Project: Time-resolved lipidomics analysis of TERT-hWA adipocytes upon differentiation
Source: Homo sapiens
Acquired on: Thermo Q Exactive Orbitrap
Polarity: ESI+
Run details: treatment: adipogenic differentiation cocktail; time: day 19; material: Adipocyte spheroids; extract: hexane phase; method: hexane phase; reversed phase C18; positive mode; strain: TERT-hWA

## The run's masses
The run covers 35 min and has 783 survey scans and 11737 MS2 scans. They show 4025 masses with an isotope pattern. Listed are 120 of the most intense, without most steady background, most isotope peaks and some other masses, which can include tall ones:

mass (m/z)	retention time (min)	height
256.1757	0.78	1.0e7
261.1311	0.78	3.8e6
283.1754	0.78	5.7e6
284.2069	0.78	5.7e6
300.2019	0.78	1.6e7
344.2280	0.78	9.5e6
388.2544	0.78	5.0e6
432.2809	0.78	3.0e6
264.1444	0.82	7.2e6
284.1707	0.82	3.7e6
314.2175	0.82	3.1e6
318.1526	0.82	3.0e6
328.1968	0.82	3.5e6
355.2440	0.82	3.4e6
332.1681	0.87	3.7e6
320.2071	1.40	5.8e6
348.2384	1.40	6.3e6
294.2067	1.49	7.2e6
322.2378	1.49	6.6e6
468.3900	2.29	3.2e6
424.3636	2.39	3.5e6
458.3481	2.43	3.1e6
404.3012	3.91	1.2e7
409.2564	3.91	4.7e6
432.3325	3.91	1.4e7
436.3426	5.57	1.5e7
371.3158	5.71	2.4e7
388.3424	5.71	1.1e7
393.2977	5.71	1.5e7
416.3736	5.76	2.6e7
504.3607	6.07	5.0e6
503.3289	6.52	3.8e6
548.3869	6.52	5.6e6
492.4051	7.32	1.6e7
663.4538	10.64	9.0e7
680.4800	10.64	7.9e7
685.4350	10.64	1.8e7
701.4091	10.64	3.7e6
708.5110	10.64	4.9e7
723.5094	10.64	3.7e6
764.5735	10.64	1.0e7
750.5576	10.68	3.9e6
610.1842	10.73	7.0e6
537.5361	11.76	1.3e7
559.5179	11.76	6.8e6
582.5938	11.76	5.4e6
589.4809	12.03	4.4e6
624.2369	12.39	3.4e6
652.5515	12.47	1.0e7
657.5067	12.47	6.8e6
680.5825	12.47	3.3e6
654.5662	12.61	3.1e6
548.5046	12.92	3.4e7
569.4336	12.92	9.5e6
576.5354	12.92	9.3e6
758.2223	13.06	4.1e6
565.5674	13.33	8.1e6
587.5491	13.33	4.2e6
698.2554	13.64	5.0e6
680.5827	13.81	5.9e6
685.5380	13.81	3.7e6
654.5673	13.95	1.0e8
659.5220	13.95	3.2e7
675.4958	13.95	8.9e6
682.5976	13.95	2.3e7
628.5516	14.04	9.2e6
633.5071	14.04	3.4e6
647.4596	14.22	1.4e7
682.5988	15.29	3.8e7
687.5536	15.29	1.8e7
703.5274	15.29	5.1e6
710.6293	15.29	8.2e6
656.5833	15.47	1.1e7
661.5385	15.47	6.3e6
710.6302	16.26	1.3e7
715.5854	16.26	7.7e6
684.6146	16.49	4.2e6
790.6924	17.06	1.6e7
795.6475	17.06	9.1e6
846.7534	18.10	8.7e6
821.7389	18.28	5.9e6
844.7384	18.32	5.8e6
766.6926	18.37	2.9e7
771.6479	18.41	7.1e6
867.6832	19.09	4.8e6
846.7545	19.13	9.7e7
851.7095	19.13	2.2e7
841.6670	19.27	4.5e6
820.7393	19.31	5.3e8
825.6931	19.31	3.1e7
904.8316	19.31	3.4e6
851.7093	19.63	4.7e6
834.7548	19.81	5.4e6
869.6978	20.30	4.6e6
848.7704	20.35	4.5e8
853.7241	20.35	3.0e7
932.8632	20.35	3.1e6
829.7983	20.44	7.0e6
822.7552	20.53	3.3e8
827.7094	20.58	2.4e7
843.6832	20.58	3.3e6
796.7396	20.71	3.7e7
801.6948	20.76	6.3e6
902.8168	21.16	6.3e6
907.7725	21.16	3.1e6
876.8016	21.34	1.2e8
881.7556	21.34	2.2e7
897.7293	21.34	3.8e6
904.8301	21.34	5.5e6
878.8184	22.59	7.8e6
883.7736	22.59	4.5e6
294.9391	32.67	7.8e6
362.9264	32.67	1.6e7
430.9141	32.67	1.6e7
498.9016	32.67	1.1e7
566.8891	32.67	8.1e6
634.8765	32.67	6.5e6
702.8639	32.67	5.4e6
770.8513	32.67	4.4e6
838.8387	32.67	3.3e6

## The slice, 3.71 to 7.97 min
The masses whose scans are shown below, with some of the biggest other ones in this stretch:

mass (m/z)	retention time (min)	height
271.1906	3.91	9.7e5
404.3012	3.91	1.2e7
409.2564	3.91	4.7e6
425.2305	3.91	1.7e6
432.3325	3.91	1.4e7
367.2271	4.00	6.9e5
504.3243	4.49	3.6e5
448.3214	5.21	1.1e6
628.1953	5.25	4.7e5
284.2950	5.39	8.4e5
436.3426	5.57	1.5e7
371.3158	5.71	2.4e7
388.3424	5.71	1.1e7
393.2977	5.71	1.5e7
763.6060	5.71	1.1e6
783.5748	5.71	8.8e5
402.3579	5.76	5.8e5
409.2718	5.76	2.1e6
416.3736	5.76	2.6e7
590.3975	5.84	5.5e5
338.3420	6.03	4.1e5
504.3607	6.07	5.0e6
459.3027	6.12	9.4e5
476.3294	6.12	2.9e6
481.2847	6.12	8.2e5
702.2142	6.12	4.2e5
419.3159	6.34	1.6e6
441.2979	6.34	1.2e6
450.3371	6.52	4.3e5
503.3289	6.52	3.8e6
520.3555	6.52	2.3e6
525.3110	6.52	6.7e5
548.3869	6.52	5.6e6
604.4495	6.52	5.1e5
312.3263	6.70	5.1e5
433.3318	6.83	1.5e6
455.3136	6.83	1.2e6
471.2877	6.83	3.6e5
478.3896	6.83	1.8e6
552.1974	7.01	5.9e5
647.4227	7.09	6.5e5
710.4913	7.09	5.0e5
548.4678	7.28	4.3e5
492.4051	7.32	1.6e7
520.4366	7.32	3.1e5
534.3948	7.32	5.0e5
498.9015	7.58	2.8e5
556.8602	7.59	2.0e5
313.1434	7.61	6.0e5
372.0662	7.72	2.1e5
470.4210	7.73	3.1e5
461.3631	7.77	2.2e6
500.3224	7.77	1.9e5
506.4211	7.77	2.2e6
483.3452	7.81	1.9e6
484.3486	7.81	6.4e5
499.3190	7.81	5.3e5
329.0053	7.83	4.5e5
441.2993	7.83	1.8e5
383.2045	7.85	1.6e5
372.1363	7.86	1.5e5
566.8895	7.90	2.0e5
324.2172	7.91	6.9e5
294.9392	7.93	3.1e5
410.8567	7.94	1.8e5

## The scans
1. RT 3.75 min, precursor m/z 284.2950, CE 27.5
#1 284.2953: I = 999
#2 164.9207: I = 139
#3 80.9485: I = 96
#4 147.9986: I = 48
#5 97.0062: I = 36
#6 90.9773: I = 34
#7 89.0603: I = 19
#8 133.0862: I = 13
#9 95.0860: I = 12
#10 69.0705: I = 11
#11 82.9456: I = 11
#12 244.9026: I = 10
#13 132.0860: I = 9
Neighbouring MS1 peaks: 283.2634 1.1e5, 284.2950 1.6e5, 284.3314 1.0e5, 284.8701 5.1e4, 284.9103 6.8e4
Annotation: Best ion formula, uncertain: C18H38NO+. The call may need more than this one scan. The spectrum may be mixed.

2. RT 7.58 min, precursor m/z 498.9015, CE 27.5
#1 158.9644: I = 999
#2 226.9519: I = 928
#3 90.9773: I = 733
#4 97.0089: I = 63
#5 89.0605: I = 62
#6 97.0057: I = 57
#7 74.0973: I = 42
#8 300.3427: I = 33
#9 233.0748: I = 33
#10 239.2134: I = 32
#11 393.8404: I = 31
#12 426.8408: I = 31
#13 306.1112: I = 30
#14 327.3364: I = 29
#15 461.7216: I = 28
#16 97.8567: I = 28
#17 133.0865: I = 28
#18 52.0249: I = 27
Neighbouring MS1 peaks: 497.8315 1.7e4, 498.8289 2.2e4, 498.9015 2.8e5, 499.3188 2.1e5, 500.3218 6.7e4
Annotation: Reads as salt cluster ion. Estimated probability 0.96.

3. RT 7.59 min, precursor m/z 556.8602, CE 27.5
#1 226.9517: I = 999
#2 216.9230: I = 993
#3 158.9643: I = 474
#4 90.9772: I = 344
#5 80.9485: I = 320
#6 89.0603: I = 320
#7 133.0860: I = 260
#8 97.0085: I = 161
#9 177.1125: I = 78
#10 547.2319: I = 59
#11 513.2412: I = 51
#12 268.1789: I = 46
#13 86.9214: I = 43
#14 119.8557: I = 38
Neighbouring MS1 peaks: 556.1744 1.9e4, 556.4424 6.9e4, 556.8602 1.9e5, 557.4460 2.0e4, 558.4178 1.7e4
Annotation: Reads as inorganic or metal-containing ion. Estimated probability 0.80.

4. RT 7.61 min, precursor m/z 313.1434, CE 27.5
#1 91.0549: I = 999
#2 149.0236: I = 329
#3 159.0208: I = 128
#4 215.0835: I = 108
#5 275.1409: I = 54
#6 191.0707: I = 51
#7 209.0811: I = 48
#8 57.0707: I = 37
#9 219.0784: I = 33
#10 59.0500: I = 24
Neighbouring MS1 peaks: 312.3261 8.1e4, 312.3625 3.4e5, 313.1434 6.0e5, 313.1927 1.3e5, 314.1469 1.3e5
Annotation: Likely Benzyl butyl phthalate, CCCCOC(=O)c1ccccc1C(=O)OCc1ccccc1 or a close isomer (C19H20O4, [M+H]+). Estimated probability 0.83. Likely class: Benzene and substituted derivatives.
Assigned peaks:
91.0549 C7H7+
149.0236 C8H5O3+ (C11H16O lost)
191.0707 C11H11O3+ (C8H10O lost)
209.0811 C11H13O4+ (C8H8 lost)

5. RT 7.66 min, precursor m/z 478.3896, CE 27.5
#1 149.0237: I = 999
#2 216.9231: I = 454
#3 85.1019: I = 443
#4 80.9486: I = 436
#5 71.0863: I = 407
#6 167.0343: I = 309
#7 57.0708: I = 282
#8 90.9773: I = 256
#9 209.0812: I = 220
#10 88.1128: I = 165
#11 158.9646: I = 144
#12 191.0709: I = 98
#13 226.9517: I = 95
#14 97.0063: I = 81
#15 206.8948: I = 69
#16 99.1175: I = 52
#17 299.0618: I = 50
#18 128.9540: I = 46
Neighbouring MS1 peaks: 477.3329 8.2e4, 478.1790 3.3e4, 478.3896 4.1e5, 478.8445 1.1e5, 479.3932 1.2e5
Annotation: Best ion formula, uncertain: C29H52NO4+. Estimated probability 0.72.
Possible structures for C29H48O4 [M+NH4]+ (probability):
1-O-decyl 2-O-undecyl benzene-1,2-dicarboxylate, CCCCCCCCCCCOC(=O)c1ccccc1C(=O)OCCCCCCCCCC 0.12
2-O-octadecyl 1-O-propyl benzene-1,2-dicarboxylate, CCCCCCCCCCCCCCCCCCOC(=O)c1ccccc1C(=O)OCCC 0.03
other 0.85
Assigned peaks:
57.0708 C4H9+
71.0863 C5H11+
85.1019 C6H13+
99.1175 C7H15+
149.0237 C8H5O3+
167.0343 C8H7O4+
191.0709 C11H11O3+
209.0812 C11H13O4+

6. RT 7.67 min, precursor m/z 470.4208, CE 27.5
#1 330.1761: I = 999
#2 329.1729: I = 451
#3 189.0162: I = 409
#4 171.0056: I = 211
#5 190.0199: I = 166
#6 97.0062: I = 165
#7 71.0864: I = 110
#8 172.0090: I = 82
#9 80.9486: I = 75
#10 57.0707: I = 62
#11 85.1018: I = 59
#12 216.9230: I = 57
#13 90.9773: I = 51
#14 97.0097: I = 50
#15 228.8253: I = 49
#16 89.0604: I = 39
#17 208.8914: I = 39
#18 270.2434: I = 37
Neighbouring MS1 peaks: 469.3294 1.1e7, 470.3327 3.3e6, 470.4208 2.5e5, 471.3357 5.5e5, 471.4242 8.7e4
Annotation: Best ion formula, uncertain: C28H56NO4+. A better scan would help confirm this. The spectrum may be mixed.

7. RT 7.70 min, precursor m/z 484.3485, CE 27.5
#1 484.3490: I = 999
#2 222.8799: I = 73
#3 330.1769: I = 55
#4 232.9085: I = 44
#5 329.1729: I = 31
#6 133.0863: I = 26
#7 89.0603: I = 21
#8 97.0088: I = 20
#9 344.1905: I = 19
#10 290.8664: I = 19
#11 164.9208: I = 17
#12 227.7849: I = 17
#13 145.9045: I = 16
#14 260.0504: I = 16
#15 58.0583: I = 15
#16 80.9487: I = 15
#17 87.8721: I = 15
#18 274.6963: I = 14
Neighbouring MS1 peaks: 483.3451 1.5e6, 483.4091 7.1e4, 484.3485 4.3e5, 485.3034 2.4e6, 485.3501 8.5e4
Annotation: Best ion formula, uncertain: C29H48NaO4+. The selected precursor is its M+1 isotope peak.

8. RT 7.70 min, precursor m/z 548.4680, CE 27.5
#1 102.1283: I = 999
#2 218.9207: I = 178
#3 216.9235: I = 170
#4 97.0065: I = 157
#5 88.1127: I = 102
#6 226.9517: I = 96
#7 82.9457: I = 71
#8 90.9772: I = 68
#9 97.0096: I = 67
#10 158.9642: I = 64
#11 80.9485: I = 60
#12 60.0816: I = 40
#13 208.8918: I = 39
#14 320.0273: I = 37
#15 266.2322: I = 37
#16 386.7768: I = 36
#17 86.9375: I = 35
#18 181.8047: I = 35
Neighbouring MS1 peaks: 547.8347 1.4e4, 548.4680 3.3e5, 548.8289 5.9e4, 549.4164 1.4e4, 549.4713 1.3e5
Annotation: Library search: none. Ranked ion formulas (unconfirmed): C34H62NO4+, score 0.29. By mass alone: 102.1283 C6H16N+, 88.1127 C5H14N+.

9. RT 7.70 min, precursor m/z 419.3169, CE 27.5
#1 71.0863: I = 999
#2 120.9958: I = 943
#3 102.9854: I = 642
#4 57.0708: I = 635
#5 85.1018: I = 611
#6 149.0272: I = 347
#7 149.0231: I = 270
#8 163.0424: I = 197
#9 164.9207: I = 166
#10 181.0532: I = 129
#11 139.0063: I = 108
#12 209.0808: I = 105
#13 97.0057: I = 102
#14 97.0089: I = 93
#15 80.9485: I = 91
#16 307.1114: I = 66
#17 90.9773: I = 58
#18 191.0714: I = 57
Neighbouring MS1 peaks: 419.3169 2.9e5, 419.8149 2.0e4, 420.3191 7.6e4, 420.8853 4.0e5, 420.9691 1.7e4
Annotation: The ion is C26H43O4+. A better scan would help confirm this.

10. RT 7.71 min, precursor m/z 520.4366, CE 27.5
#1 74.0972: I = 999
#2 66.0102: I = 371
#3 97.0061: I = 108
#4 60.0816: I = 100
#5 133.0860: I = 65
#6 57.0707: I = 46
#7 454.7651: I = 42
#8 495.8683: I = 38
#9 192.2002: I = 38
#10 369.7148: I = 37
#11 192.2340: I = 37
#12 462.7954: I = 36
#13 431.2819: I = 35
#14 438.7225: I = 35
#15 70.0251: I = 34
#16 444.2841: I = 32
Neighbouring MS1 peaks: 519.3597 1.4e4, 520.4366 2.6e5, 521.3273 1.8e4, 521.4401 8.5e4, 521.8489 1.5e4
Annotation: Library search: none. Ranked ion formulas (unconfirmed): C32H58NO4+, score 0.82. Assuming C32H58NO4+: peaks explained: 74.0972 C4H12N+, 60.0816 C3H10N+, 57.0707 C4H9+.

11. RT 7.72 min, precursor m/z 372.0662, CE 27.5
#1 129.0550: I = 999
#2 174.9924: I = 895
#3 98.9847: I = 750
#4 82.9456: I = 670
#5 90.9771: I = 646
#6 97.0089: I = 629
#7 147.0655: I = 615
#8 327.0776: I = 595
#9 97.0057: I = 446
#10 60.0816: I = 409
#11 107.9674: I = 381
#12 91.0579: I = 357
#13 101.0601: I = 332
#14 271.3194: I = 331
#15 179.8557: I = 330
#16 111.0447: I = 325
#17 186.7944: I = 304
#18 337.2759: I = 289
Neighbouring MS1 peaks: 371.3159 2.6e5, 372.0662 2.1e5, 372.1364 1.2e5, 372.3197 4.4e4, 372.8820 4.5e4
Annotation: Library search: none. Formula: undetermined. By mass alone: 129.0550 C6H9O3+, 111.0447 C6H7O2+, 101.0601 C5H9O2+, 60.0816 C3H10N+.

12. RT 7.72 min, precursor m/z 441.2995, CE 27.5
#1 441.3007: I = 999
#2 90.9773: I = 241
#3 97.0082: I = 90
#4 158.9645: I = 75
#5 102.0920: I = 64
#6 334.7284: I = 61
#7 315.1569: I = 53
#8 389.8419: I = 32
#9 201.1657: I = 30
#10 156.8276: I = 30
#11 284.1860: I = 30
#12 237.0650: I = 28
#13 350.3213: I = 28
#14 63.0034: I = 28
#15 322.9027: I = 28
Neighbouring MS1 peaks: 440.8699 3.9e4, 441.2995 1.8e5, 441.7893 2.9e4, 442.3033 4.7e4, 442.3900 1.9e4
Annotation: Best ion formula, uncertain: C26H42NaO4+. A better scan would help confirm this.

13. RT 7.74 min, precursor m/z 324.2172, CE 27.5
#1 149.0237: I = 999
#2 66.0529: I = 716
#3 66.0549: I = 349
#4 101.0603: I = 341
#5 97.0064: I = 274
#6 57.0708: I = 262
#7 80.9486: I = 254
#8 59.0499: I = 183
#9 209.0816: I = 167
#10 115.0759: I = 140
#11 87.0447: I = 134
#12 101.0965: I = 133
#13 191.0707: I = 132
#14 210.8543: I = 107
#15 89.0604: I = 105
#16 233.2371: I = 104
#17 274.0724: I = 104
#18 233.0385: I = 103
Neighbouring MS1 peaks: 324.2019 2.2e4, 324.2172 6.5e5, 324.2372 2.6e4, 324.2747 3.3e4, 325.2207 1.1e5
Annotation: Best ion formula, uncertain: C18H30NO4+. Estimated probability 0.84. Likely class: Benzene and substituted derivatives.
Possible structures for C18H26O4 [M+NH4]+ (probability):
4-O-heptyl 1-O-propyl benzene-1,4-dicarboxylate, CCCCCCCOC(=O)c1ccc(C(=O)OCCC)cc1 0.07
CCCOC(=O)c1ccccc1C(=O)OC(C(C)C)C(C)C 0.04
other 0.89
Assigned peaks:
57.0708 C4H9+
59.0499 C3H7O+
87.0447 C4H7O2+
101.0603 C5H9O2+
101.0965 C6H13O+
115.0759 C6H11O2+
149.0237 C8H5O3+
209.0816 C11H13O4+ (C7H17N lost)

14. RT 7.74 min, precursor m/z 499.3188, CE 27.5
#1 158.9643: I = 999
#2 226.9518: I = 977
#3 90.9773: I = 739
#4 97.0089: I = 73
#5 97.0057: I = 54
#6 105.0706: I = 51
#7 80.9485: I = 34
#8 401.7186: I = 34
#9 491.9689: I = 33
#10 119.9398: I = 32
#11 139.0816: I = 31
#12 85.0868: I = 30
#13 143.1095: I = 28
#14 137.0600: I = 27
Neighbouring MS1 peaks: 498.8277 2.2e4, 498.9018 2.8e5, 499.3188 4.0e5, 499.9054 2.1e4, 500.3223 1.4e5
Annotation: Best ion formula, uncertain: C29H48KO4+. This ion alone may not settle the call. Some main peaks are unassigned, so the spectrum may be mixed.

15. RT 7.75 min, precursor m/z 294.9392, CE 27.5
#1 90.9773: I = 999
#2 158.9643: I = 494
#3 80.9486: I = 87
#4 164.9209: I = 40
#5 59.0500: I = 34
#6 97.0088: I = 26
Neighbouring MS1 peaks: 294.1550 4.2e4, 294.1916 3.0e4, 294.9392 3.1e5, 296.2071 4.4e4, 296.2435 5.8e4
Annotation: Reads as salt cluster ion. Estimated probability 0.80.

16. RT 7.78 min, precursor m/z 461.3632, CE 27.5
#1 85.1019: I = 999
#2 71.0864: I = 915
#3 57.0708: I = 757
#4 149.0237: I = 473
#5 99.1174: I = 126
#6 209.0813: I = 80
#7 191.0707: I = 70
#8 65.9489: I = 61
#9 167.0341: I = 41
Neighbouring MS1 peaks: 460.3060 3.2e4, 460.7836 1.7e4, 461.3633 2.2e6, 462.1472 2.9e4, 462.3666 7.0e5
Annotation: Appears at about the same time as scan 14, and the two masses fit one molecule, C29H48O4, as [M+K]+ there and [M+H]+ here. Tentatively CC(C)CCCCCCCCOC(=O)c1ccccc1C(=O)OCCCCCCCC(C)C or a related isomer (C29H48O4, [M+H]+). Estimated probability 0.51. Likely class: Benzene and substituted derivatives.
Possible structures for C29H48O4 [M+H]+ (probability):
CC(C)CCCCCCCCOC(=O)c1ccccc1C(=O)OCCCCCCCC(C)C 0.16
1-O-decyl 2-O-undecyl benzene-1,2-dicarboxylate, CCCCCCCCCCCOC(=O)c1ccccc1C(=O)OCCCCCCCCCC 0.08
CC(C)CCCCCCCCCCOC(=O)c1ccccc1C(=O)OCCCCCC(C)C 0.05
1-O-decyl 2-O-(9-methyldecyl) benzene-1,2-dicarboxylate, CCCCCCCCCCOC(=O)c1ccccc1C(=O)OCCCCCCCCC(C)C 0.04
2-O-(8-methylnonyl) 1-O-undecyl benzene-1,2-dicarboxylate, CCCCCCCCCCCOC(=O)c1ccccc1C(=O)OCCCCCCCC(C)C 0.03
other 0.64
Assigned peaks:
57.0708 C4H9+
71.0864 C5H11+
85.1019 C6H13+
99.1174 C7H15+
149.0237 C8H5O3+
167.0341 C8H7O4+
191.0707 C11H11O3+
209.0813 C11H13O4+

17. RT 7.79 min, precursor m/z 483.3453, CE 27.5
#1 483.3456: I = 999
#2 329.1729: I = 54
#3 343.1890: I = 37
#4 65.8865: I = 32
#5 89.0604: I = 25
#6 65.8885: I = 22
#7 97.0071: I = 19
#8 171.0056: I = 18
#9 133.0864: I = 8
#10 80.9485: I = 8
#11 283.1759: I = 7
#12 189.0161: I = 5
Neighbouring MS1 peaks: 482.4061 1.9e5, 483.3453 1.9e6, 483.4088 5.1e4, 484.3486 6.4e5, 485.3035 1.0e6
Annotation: Appears at about the same time as scan 16, and together they fit one molecule, C29H48O4, as [M+H]+ there and [M+Na]+ here. Going by this scan only: Tentatively 1-O-decyl 2-O-(9-methyldecyl) benzene-1,2-dicarboxylate, CCCCCCCCCCOC(=O)c1ccccc1C(=O)OCCCCCCCCC(C)C or a related isomer (C29H48O4, [M+Na]+). Estimated probability 0.52. Likely class: Benzene and substituted derivatives.
Assigned peaks:
189.0161 C8H6NaO4+
329.1729 C18H26NaO4+ (C11H22 lost)
343.1890 C19H28NaO4+ (C10H20 lost)
483.3456 C29H48NaO4+ precursor

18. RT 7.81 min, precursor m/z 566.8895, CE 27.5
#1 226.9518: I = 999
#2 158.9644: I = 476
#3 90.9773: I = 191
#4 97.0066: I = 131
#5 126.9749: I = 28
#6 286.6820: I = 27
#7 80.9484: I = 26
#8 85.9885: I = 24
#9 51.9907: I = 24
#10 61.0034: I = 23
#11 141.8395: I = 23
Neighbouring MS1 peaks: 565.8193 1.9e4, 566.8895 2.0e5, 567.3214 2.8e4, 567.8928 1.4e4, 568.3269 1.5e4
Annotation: Reads as salt cluster ion. Estimated probability 0.80.

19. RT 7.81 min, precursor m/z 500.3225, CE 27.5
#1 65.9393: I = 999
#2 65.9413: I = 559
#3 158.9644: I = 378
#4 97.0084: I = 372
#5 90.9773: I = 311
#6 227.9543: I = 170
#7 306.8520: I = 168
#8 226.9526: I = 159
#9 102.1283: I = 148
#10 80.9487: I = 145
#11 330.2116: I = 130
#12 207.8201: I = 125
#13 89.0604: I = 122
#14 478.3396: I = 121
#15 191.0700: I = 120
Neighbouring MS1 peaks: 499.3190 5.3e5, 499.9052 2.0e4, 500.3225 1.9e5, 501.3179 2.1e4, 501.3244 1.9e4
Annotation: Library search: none. Formula: undetermined. By mass alone: 102.1283 C6H16N+, 89.0604 C4H9O2+.

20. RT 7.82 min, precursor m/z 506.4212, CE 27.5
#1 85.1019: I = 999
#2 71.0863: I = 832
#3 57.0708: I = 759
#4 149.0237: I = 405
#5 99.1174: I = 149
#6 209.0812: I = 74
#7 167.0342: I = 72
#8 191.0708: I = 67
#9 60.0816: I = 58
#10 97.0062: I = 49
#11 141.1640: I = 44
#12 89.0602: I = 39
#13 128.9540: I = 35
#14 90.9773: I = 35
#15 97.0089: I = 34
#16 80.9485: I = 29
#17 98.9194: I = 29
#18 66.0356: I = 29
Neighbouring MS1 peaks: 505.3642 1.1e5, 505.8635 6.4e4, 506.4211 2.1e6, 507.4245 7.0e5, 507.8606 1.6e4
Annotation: C31H56NO4+; most likely C31H52O4 as [M+NH4]+. No structure assigned. Estimated probability 0.74.
Assigned peaks:
57.0708 C4H9+
71.0863 C5H11+
85.1019 C6H13+
99.1174 C7H15+
141.1640 C10H21+
149.0237 C8H5O3+
167.0342 C8H7O4+
191.0708 C11H11O3+
209.0812 C11H13O4+

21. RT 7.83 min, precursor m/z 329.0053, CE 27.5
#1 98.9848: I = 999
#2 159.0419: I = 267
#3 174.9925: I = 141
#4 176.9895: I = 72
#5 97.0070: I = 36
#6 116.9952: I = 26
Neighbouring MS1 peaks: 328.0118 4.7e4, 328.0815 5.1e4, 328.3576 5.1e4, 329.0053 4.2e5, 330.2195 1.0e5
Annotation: Best ion formula, uncertain: C9H19Cl3O4P+. The selected precursor is its M+2 isotope peak.

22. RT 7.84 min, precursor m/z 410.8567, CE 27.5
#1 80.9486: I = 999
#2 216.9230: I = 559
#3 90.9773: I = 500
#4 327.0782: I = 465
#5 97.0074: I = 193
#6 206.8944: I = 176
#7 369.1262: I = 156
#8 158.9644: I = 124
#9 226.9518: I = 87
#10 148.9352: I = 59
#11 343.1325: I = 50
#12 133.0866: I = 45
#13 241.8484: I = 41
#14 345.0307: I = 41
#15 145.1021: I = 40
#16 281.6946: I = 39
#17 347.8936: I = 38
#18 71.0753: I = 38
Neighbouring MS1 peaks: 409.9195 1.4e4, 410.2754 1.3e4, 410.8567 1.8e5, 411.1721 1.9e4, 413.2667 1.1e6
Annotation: Probably not a sample metabolite as such: salt cluster ion, C4H4O8Cl2Na7+. Estimated probability 0.89.

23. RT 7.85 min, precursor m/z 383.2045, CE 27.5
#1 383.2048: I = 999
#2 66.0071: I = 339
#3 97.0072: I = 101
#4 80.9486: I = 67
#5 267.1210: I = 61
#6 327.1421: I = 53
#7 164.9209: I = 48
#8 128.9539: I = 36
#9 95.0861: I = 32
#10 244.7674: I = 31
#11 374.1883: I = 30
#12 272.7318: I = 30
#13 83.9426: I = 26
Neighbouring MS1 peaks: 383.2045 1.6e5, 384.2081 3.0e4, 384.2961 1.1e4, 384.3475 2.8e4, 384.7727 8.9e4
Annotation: [M+Na]+ of C18H32O7; best candidate, uncertain: Tributyl citrate, CCCCOC(=O)CC(O)(CC(=O)OCCCC)C(=O)OCCCC. Estimated probability 0.65. Likely class: Carboxylic acids and derivatives.
Possible structures for C18H32O7 [M+Na]+ (probability):
Tributyl citrate, CCCCOC(=O)CC(O)(CC(=O)OCCCC)C(=O)OCCCC 0.65
tris(2-methylpropyl) 2-hydroxypropane-1,2,3-tricarboxylate, CC(C)COC(=O)CC(O)(CC(=O)OCC(C)C)C(=O)OCC(C)C 0.15
CCCCOC(=O)CC(O)(C(=O)O)C(CCCC)C(=O)OCCCC 0.03
other 0.17
Assigned peaks:
95.0861 C7H11+
267.1210 C12H20NaO5+ (C6H12O2 lost)
327.1421 C14H24NaO7+ (C4H8 lost)
383.2048 C18H32NaO7+ precursor

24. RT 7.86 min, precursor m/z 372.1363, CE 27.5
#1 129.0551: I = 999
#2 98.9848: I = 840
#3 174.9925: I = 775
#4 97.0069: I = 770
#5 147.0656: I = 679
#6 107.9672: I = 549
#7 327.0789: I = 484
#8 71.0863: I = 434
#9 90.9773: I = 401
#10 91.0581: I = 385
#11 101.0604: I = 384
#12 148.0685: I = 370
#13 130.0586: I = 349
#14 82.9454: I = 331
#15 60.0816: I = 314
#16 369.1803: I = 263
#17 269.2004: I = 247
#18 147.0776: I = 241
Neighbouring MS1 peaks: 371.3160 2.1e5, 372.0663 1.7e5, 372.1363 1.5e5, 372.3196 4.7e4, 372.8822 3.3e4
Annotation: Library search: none. Formula: undetermined. Losses from the precursor: C2H7N to 327.0789. By mass alone: 147.0656 C6H11O4+, 129.0551 C6H9O3+, 101.0604 C5H9O2+, 71.0863 C5H11+. The spectrum may be mixed.

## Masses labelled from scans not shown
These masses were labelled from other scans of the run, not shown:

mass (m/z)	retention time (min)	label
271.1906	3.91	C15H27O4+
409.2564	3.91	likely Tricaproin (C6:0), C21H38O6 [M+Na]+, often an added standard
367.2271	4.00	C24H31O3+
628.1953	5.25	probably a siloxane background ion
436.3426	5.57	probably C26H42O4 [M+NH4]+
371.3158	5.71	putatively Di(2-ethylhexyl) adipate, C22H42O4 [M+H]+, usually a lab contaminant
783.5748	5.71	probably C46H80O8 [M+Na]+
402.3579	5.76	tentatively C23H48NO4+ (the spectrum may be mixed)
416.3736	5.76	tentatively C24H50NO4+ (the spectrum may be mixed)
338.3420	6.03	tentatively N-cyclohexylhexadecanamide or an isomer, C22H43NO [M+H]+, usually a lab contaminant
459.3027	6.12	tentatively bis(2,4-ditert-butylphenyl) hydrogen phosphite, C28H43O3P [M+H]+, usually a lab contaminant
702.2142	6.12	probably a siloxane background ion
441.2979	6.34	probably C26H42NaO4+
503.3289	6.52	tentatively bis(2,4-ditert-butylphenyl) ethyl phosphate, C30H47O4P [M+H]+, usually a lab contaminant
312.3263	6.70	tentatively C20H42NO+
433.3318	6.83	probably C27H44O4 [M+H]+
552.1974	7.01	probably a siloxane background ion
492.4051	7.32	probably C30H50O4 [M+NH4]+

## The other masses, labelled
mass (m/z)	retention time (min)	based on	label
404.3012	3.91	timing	probably [M+NH4]+ of the molecule that gives 409.2564 (likely Tricaproin (C6:0)), often an added standard
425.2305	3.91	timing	probably [M+K]+ of the molecule that gives 409.2564 (likely Tricaproin (C6:0)), often an added standard
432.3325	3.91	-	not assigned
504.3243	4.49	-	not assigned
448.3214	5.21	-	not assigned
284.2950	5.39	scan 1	tentatively C18H38NO+ (the spectrum may be mixed)
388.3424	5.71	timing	probably [M+NH4]+ of the molecule that gives 371.3158 (putatively Di(2-ethylhexyl) adipate), usually a lab contaminant
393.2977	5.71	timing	probably [M+Na]+ of the molecule that gives 371.3158 (putatively Di(2-ethylhexyl) adipate), usually a lab contaminant
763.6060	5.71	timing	probably [2M+Na]+ of the molecule that gives 371.3158 (putatively Di(2-ethylhexyl) adipate), usually a lab contaminant
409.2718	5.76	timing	probably [M+K]+ of the molecule that gives 371.3158 (putatively Di(2-ethylhexyl) adipate), usually a lab contaminant
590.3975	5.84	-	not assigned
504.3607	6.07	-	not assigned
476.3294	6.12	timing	probably [M+NH4]+ of the molecule that gives 459.3027 (C28H43O3P), usually a lab contaminant
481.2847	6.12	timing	probably [M+Na]+ of the molecule that gives 459.3027 (C28H43O3P), usually a lab contaminant
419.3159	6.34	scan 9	probably C26H43O4+
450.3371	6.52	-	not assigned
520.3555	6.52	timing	probably [M+NH4]+ of the molecule that gives 503.3289 (tentatively bis(2,4-ditert-butylphenyl) ethyl phosphate), usually a lab contaminant
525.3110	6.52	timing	probably [M+Na]+ of the molecule that gives 503.3289 (tentatively bis(2,4-ditert-butylphenyl) ethyl phosphate), usually a lab contaminant
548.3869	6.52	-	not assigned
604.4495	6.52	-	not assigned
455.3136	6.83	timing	probably [M+Na]+ of the molecule that gives 433.3318 (C27H44O4)
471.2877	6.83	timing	probably [M+K]+ of the molecule that gives 433.3318 (C27H44O4)
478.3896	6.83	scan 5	tentatively C29H52NO4+
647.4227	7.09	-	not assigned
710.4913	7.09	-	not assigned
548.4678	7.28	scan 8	not assigned
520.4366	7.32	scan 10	not assigned
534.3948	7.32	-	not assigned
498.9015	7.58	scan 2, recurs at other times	probably a salt cluster ion (perhaps background, or a peak's tail)
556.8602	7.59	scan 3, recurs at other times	probably an inorganic or metal-containing ion (perhaps background, or a peak's tail)
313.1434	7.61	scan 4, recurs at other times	likely Benzyl butyl phthalate or an isomer, C19H20O4 [M+H]+, usually a lab contaminant (perhaps background, or a peak's tail)
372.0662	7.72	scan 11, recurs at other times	not assigned (perhaps background, or a peak's tail)
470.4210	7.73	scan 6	tentatively C28H56NO4+ (the spectrum may be mixed)
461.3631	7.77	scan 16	tentatively CC(C)CCCCCCCCOC(=O)c1ccccc1C(=O)OCCCCCCCC(C)C or an isomer, C29H48O4 [M+H]+, usually a lab contaminant
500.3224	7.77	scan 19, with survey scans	probably an isotope peak of 499.3190
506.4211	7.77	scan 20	probably C31H52O4 [M+NH4]+
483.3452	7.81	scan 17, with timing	tentatively 1-O-decyl 2-O-(9-methyldecyl) benzene-1,2-dicarboxylate or an isomer, C29H48O4 [M+Na]+, usually a lab contaminant, though it may just be [M+Na]+ of the molecule that gives 461.3631 (C29H48O4), usually a lab contaminant
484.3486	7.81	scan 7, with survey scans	probably an isotope peak of 483.3452
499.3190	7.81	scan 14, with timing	probably [M+K]+ of the molecule that gives 461.3631 (C29H48O4), usually a lab contaminant
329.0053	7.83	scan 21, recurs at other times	perhaps an isotope peak of C9H19Cl3O4P+ (perhaps background, or a peak's tail)
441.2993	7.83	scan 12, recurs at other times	tentatively C26H42NaO4+ (perhaps background, or a peak's tail)
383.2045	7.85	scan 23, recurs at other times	tentatively Tributyl citrate, C18H32O7 [M+Na]+, usually a lab contaminant (perhaps background, or a peak's tail)
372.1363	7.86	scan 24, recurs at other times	not assigned (perhaps background, or a peak's tail)
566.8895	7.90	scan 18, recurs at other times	probably a salt cluster ion (perhaps background, or a peak's tail)
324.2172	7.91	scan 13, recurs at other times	tentatively C18H30NO4+ (perhaps background, or a peak's tail)
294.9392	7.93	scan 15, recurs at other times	probably a salt cluster ion (perhaps background, or a peak's tail)
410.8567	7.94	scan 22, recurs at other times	probably a salt cluster ion (perhaps background, or a peak's tail)

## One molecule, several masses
- At 3.91 min, 3 masses probably come from one molecule, likely Tricaproin (C6:0) (C21H38O6), often an added standard: 409.2564 [M+Na]+, 404.3012 [M+NH4]+ and 425.2305 [M+K]+.
- At 5.71 min, 5 masses probably come from one molecule, putatively Di(2-ethylhexyl) adipate (C22H42O4), usually a lab contaminant: 371.3158 [M+H]+, 393.2977 [M+Na]+, 388.3424 [M+NH4]+, 409.2718 [M+K]+ and 763.6060 [2M+Na]+.
- At 6.12 min, 3 masses probably come from one molecule, tentatively bis(2,4-ditert-butylphenyl) hydrogen phosphite (C28H43O3P), usually a lab contaminant: 459.3027 [M+H]+, 481.2847 [M+Na]+ and 476.3294 [M+NH4]+.
- At 6.52 min, 3 masses probably come from one molecule, tentatively bis(2,4-ditert-butylphenyl) ethyl phosphate (C30H47O4P), usually a lab contaminant: 503.3289 [M+H]+, 525.3110 [M+Na]+ and 520.3555 [M+NH4]+.
- At 6.83 min, 3 masses probably come from one molecule, C27H44O4: 433.3318 [M+H]+, 455.3136 [M+Na]+ and 471.2877 [M+K]+.
- At 7.77 min, 2 masses probably come from one molecule, tentatively CC(C)CCCCCCCCOC(=O)c1ccccc1C(=O)OCCCCCCCC(C)C or an isomer (C29H48O4), usually a lab contaminant: 461.3631 [M+H]+ and 499.3190 [M+K]+.